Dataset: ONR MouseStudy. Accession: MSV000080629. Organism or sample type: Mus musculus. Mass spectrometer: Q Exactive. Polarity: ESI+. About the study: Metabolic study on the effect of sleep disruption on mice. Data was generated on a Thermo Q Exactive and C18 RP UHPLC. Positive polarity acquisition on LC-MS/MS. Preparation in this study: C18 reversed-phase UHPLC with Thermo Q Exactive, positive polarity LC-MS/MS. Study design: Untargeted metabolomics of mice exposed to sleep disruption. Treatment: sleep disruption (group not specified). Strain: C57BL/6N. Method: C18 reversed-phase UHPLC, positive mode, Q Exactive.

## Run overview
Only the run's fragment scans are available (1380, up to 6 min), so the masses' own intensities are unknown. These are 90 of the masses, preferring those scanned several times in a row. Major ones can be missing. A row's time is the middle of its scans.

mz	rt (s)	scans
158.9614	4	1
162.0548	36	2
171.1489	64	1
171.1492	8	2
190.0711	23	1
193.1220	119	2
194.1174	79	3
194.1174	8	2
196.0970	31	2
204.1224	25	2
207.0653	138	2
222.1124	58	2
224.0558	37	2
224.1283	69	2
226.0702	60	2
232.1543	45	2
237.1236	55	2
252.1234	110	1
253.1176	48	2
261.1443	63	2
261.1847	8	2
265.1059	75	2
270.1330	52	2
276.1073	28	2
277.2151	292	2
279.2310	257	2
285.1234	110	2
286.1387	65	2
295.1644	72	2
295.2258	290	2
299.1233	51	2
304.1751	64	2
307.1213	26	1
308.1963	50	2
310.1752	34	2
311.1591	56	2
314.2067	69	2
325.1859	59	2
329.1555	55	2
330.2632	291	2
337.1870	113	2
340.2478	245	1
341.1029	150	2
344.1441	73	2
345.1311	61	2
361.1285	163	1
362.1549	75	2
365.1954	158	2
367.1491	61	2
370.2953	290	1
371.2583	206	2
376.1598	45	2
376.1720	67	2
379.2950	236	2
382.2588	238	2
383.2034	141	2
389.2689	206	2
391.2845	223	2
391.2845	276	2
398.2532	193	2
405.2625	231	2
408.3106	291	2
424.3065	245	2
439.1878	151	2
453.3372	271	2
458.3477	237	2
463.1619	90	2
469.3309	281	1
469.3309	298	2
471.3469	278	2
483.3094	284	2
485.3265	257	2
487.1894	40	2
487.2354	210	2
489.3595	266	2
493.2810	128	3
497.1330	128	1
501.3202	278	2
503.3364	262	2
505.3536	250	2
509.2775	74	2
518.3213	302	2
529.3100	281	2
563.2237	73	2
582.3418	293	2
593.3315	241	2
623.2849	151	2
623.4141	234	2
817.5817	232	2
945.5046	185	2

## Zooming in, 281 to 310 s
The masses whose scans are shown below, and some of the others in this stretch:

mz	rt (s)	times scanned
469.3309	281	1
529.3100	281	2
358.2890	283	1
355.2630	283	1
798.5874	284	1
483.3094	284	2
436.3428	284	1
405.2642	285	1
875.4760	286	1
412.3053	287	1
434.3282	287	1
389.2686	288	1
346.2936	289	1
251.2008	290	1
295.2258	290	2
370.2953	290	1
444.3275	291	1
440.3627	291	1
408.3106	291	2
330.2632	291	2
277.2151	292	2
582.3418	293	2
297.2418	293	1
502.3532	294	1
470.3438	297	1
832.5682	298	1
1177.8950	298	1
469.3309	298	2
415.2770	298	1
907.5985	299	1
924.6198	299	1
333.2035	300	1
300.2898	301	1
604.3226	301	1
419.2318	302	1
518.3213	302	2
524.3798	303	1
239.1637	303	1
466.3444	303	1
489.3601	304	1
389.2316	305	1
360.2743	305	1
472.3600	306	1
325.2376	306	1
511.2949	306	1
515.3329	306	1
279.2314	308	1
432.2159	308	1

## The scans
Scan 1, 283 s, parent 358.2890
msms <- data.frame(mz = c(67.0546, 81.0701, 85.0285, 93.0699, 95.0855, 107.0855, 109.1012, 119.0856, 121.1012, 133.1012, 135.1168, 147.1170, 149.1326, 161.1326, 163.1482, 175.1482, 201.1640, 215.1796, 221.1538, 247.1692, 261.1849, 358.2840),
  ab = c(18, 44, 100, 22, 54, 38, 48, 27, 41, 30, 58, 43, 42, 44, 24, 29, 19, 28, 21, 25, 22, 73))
Small ions: 149.1326 C11H17+, 147.1170 C11H15+, 135.1168 C10H15+, 133.1012 C10H13+, 121.1012 C9H13+, 119.0856 C9H11+, 109.1012 C8H13+, 107.0855 C8H11+, 95.0855 C7H11+, 93.0699 C7H9+, 85.0285 C4H5O2+, 81.0701 C6H9+, 67.0546 C5H7+.

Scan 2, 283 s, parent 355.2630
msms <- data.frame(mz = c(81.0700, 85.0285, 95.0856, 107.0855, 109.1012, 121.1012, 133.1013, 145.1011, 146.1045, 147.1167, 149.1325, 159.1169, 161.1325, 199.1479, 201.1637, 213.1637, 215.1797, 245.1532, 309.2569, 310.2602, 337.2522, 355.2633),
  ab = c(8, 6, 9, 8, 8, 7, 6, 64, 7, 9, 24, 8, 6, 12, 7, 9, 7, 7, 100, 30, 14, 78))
[M+H-2H2O]+ of C24H38O4, probably 12-Ketolithocholic acid, CC(CCC(=O)O)C1CCC2C3CCC4CC(O)CCC4(C)C3CC(=O)C12C. Class: Steroids and steroid derivatives.
Possible structures for C24H38O4 [M+H-2H2O]+ (probability): 12-Ketolithocholic acid, CC(CCC(=O)O)C1CCC2C3CCC4CC(O)CCC4(C)C3CC(=O)C12C 0.71; something else 0.29
Peak assignments: 81.0700 C6H9+; 85.0285 C4H5O2+; 95.0856 C7H11+; 107.0855 C8H11+; 109.1012 C8H13+; 121.1012 C9H13+; 133.1013 C10H13+; 145.1011 C11H13+; 147.1167 C11H15+; 149.1325 C11H17+; 159.1169 C12H15+ loss of C12H20O2; 161.1325 C12H17+ loss of C12H18O2; 199.1479 C15H19+ loss of C9H16O2; 201.1637 C15H21+ loss of C9H14O2; 213.1637 C16H21+ loss of C8H14O2; 215.1797 C16H23+ loss of C8H12O2; 245.1532 C16H21O2+ loss of C8H14; 309.2569 C23H33+ loss of CH2O2; 337.2522 C24H33O+ loss of H2O; 355.2633 C24H35O2+ (precursor)

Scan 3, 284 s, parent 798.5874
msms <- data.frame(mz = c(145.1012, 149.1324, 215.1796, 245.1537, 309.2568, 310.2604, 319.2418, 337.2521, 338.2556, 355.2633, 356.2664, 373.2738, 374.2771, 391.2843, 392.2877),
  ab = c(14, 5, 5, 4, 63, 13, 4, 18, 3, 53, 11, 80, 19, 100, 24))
Elutes with scan 2, and together they fit one molecule, C24H38O4, as [M+H-2H2O]+ there and [2M+NH4]+ here. Likely 12-Ketolithocholic acid, CC(CCC(=O)O)C1CCC2C3CCC4CC(O)CCC4(C)C3CC(=O)C12C or a close isomer (C24H38O4, [2M+NH4]+). Class: Steroids and steroid derivatives. This ion alone may not settle the call.
Peak assignments: 145.1012 C11H13+; 149.1324 C11H17+; 215.1796 C16H23+; 309.2568 C23H33+; 319.2418 C24H31+; 337.2521 C24H33O+; 355.2633 C24H35O2+; 373.2738 C24H37O3+; 391.2843 C24H39O4+

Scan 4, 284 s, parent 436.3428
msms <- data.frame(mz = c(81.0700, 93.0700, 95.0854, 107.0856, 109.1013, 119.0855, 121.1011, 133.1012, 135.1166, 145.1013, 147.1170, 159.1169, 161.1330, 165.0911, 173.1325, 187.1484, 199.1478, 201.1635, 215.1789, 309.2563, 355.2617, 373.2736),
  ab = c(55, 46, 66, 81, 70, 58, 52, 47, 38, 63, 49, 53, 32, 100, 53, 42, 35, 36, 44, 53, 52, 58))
Composition C26H46NO4+; not identified further. Class: Steroids and steroid derivatives. This scan alone may not settle the call.
Peak assignments: 81.0700 C6H9+; 93.0700 C7H9+; 95.0854 C7H11+; 107.0856 C8H11+; 109.1013 C8H13+; 119.0855 C9H11+; 121.1011 C9H13+; 133.1012 C10H13+; 135.1166 C10H15+; 145.1013 C11H13+; 147.1170 C11H15+; 159.1169 C12H15+; 161.1330 C12H17+; 165.0911 C10H13O2+; 173.1325 C13H17+; 187.1484 C14H19+; 199.1478 C15H19+; 201.1635 C15H21+; 215.1789 C16H23+; 309.2563 C23H33+; 355.2617 C24H35O2+; 373.2736 C24H37O3+

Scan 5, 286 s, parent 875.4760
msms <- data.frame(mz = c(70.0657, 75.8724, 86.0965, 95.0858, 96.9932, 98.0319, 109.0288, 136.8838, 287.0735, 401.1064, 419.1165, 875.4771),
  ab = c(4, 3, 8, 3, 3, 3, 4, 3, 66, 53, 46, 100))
Small ions: 109.0288 C6H5O2+, 86.0965 C5H12N+, 70.0657 C4H8N+.

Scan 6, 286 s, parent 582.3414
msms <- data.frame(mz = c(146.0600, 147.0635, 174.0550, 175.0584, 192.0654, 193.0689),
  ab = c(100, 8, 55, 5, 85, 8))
Tentative composition C34H48NO7+.
Peak assignments: 146.0600 C9H8NO+; 174.0550 C10H8NO2+; 192.0654 C10H10NO3+

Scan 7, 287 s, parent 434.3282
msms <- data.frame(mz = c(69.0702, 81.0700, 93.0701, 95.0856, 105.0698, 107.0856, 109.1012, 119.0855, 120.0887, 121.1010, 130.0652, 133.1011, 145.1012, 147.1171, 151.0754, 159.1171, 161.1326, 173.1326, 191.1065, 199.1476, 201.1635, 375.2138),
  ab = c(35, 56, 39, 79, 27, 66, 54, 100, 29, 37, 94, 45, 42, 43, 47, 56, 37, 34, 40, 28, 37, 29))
Tentative composition C26H44NO4+. This scan alone may not settle the call.
Peak assignments: 69.0702 C5H9+; 81.0700 C6H9+; 93.0701 C7H9+; 95.0856 C7H11+; 105.0698 C8H9+; 107.0856 C8H11+; 109.1012 C8H13+; 119.0855 C9H11+; 121.1010 C9H13+; 130.0652 C9H8N+; 133.1011 C10H13+; 145.1012 C11H13+; 147.1171 C11H15+; 151.0754 C9H11O2+; 159.1171 C12H15+; 161.1326 C12H17+; 173.1326 C13H17+; 191.1065 C12H15O2+; 199.1476 C15H19+; 201.1635 C15H21+

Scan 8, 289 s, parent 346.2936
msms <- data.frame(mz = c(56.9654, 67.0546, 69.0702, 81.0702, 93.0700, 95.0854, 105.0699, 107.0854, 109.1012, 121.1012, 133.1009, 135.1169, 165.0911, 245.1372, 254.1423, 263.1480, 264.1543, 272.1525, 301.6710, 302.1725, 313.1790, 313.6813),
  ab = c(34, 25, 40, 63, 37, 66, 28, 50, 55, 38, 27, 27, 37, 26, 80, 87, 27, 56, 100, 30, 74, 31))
C19H40NO4+; most likely C19H36O4 as [M+NH4]+. No structure assigned. This scan alone may not settle the call.
Peak assignments: 67.0546 C5H7+; 69.0702 C5H9+; 81.0702 C6H9+; 93.0700 C7H9+; 95.0854 C7H11+; 105.0699 C8H9+; 107.0854 C8H11+; 109.1012 C8H13+; 121.1012 C9H13+; 133.1009 C10H13+; 135.1169 C10H15+; 165.0911 C10H13O2+

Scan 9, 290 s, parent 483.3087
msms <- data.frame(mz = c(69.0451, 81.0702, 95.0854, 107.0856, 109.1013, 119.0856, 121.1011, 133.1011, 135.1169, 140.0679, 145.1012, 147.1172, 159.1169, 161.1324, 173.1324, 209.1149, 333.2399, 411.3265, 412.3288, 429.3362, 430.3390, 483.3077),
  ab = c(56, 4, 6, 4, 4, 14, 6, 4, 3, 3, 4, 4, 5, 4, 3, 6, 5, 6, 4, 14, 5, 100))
C28H44NaO5+; most likely C28H44O5 as [M+Na]+. No structure assigned.

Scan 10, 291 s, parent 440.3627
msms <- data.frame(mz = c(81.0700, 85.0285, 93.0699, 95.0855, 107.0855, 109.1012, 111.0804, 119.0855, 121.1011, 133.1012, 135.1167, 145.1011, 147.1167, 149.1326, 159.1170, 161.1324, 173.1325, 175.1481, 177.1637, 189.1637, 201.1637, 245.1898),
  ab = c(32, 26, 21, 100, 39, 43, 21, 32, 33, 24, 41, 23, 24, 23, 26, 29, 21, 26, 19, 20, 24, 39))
Small ions: 173.1325 C13H17+, 161.1324 C12H17+, 159.1170 C12H15+, 149.1326 C11H17+, 147.1167 C11H15+, 145.1011 C11H13+, 135.1167 C10H15+, 133.1012 C10H13+, 121.1011 C9H13+, 119.0855 C9H11+, 109.1012 C8H13+, 107.0855 C8H11+, 95.0855 C7H11+, 93.0699 C7H9+, 85.0285 C4H5O2+, 81.0700 C6H9+. Tentative formulas, best first: C28H46N3O+ 0.45.

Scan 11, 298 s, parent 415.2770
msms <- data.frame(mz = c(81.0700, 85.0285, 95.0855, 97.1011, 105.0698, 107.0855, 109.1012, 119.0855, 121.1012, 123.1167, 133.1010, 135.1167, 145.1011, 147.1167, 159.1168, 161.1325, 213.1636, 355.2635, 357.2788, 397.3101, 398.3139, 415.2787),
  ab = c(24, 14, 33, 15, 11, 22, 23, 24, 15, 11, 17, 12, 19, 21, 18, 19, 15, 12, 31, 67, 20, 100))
Small ions: 161.1325 C12H17+, 159.1168 C12H15+, 147.1167 C11H15+, 145.1011 C11H13+, 135.1167 C10H15+, 133.1010 C10H13+, 123.1167 C9H15+, 121.1012 C9H13+, 119.0855 C9H11+, 109.1012 C8H13+, 107.0855 C8H11+, 105.0698 C8H9+, 97.1011 C7H13+, 95.0855 C7H11+, 85.0285 C4H5O2+, 81.0700 C6H9+.

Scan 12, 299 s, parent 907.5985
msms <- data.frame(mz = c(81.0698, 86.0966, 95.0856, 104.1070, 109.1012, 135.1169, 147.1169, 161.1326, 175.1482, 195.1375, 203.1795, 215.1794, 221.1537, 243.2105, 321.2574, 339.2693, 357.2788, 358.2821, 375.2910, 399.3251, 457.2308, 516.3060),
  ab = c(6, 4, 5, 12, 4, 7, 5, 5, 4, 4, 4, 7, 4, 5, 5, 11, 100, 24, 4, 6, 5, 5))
Small ions: 161.1326 C12H17+, 147.1169 C11H15+, 135.1169 C10H15+, 104.1070 C5H14NO+, 95.0856 C7H11+, 81.0698 C6H9+.

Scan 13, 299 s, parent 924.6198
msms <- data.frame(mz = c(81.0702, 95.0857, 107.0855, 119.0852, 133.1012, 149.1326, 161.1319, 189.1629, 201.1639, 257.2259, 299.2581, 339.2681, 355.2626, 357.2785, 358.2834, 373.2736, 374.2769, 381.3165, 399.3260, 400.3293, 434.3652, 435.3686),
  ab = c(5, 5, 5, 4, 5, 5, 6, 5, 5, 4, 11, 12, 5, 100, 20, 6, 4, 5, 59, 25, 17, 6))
Small ions: 161.1319 C12H17+, 81.0702 C6H9+.

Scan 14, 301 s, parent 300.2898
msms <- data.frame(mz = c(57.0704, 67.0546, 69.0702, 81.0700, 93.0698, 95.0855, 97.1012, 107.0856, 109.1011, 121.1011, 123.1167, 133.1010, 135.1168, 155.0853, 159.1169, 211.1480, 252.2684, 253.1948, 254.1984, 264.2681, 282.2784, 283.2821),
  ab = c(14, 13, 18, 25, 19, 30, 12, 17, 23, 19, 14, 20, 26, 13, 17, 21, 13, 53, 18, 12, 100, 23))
C18H38NO2+; most likely C18H37NO2 as [M+H]+. No structure assigned.
Peak assignments: 57.0704 C4H9+; 67.0546 C5H7+; 69.0702 C5H9+; 81.0700 C6H9+; 93.0698 C7H9+; 95.0855 C7H11+; 97.1012 C7H13+; 107.0856 C8H11+; 109.1011 C8H13+; 121.1011 C9H13+; 123.1167 C9H15+; 133.1010 C10H13+; 135.1168 C10H15+; 252.2684 C17H34N+ loss of CH4O2; 264.2681 C18H34N+ loss of 2 H2O; 282.2784 C18H36NO+ loss of H2O

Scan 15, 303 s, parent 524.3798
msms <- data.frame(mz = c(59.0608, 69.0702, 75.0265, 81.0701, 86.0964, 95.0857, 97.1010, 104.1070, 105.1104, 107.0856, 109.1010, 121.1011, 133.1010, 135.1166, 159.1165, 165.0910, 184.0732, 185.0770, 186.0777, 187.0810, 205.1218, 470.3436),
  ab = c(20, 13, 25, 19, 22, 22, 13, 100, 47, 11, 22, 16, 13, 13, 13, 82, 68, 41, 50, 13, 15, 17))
Small ions: 159.1165 C12H15+, 135.1166 C10H15+, 133.1010 C10H13+, 121.1011 C9H13+, 109.1010 C8H13+, 107.0856 C8H11+, 104.1070 C5H14NO+, 97.1010 C7H13+, 95.0857 C7H11+, 86.0964 C5H12N+, 81.0701 C6H9+, 69.0702 C5H9+, 59.0608 C2H7N2+. Often a marker: 104.1070 (choline); isomers are possible.

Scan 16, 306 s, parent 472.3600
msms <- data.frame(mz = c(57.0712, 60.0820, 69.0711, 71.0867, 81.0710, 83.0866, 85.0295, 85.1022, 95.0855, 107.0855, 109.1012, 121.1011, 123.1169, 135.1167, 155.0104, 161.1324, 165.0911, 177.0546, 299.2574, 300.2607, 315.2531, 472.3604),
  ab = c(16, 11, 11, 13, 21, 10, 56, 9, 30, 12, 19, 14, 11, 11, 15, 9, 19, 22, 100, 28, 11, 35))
Tentative composition C26H50NO6+.
Peak assignments: 95.0855 C7H11+; 107.0855 C8H11+; 109.1012 C8H13+; 121.1011 C9H13+; 123.1169 C9H15+; 135.1167 C10H15+; 161.1324 C12H17+; 165.0911 C10H13O2+; 177.0546 C10H9O3+; 299.2574 C18H35O3+ loss of C8H15NO3; 315.2531 C18H35O4+ loss of C8H15NO2; 472.3604 C26H50NO6+ (precursor)

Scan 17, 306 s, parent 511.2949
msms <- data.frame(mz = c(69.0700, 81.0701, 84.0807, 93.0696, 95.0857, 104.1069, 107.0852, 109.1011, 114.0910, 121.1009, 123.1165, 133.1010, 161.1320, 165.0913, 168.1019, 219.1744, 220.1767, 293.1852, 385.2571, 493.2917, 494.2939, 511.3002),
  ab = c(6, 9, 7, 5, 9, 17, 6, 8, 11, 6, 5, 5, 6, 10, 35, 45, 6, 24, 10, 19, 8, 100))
Small ions: 161.1320 C12H17+, 133.1010 C10H13+, 123.1165 C9H15+, 121.1009 C9H13+, 109.1011 C8H13+, 107.0852 C8H11+, 104.1069 C5H14NO+, 95.0857 C7H11+, 93.0696 C7H9+, 84.0807 C5H10N+, 81.0701 C6H9+, 69.0700 C5H9+. Often a marker: 104.1069 (choline), 84.0807 (lysine or pipecolate immonium); isomers are possible. Tentative formulas, best first: C33H39N2O3+ 0.13; C25H43N4O5S+ 0.11.

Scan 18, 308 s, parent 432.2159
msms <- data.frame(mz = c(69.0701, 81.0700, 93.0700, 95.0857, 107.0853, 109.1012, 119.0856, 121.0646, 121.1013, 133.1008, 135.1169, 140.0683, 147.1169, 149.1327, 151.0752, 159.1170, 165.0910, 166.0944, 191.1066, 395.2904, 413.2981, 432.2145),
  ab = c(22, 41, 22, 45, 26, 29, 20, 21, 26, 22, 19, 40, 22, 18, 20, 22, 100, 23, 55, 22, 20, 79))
Tentative composition C25H31NNaO4+. This ion alone may not settle the call.
Peak assignments: 69.0701 C5H9+; 81.0700 C6H9+; 93.0700 C7H9+; 95.0857 C7H11+; 107.0853 C8H11+; 109.1012 C8H13+; 119.0856 C9H11+; 121.0646 C8H9O+; 121.1013 C9H13+; 133.1008 C10H13+; 135.1169 C10H15+; 140.0683 C5H11NNaO2+; 147.1169 C11H15+; 149.1327 C11H17+; 151.0752 C9H11O2+; 159.1170 C12H15+; 165.0910 C10H13O2+; 191.1066 C12H15O2+; 432.2145 C25H31NNaO4+ (precursor)

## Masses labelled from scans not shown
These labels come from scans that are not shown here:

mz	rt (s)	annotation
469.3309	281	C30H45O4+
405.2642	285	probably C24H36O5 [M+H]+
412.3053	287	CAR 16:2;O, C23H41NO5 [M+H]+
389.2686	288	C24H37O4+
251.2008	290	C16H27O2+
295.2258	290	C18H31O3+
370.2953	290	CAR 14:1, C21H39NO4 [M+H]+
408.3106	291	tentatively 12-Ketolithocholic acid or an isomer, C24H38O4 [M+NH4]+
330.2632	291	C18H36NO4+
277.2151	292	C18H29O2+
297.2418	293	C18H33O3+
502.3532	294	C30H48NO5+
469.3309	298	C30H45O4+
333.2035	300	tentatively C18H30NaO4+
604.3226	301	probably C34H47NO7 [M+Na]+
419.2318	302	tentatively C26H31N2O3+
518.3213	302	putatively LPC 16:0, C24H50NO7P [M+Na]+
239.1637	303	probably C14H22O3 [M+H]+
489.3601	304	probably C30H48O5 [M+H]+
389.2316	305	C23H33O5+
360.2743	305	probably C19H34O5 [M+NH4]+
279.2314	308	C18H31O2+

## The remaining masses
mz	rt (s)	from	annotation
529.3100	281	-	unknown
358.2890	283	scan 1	unknown
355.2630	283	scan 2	likely 12-Ketolithocholic acid, C24H38O4 [M+H-2H2O]+
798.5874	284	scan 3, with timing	probably [2M+NH4]+ of the molecule that gives 355.2630 (likely 12-Ketolithocholic acid)
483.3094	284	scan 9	probably C28H44O5 [M+Na]+
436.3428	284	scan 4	probably C26H46NO4+
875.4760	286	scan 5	unknown
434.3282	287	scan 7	tentatively C26H44NO4+
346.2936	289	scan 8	probably C19H36O4 [M+NH4]+
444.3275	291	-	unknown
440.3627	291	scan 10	unknown
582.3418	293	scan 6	tentatively C34H48NO7+
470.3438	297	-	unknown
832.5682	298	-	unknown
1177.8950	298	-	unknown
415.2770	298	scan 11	unknown
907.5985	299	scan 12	unknown
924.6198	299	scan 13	unknown
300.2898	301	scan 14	probably C18H37NO2 [M+H]+
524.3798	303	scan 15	unknown
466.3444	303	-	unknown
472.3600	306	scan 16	tentatively C26H50NO6+
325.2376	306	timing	probably [M+H-H2O]+ of the molecule that gives 360.2743 (C19H34O5)
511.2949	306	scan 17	unknown
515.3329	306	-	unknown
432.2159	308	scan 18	tentatively C25H31NNaO4+

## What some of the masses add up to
- At 283 s, 2 masses probably come from one molecule, likely 12-Ketolithocholic acid (C24H38O4): 355.2630 [M+H-2H2O]+ and 798.5874 [2M+NH4]+.
- At 305 s, 2 masses probably come from one molecule, C19H34O5: 360.2743 [M+NH4]+ and 325.2376 [M+H-H2O]+.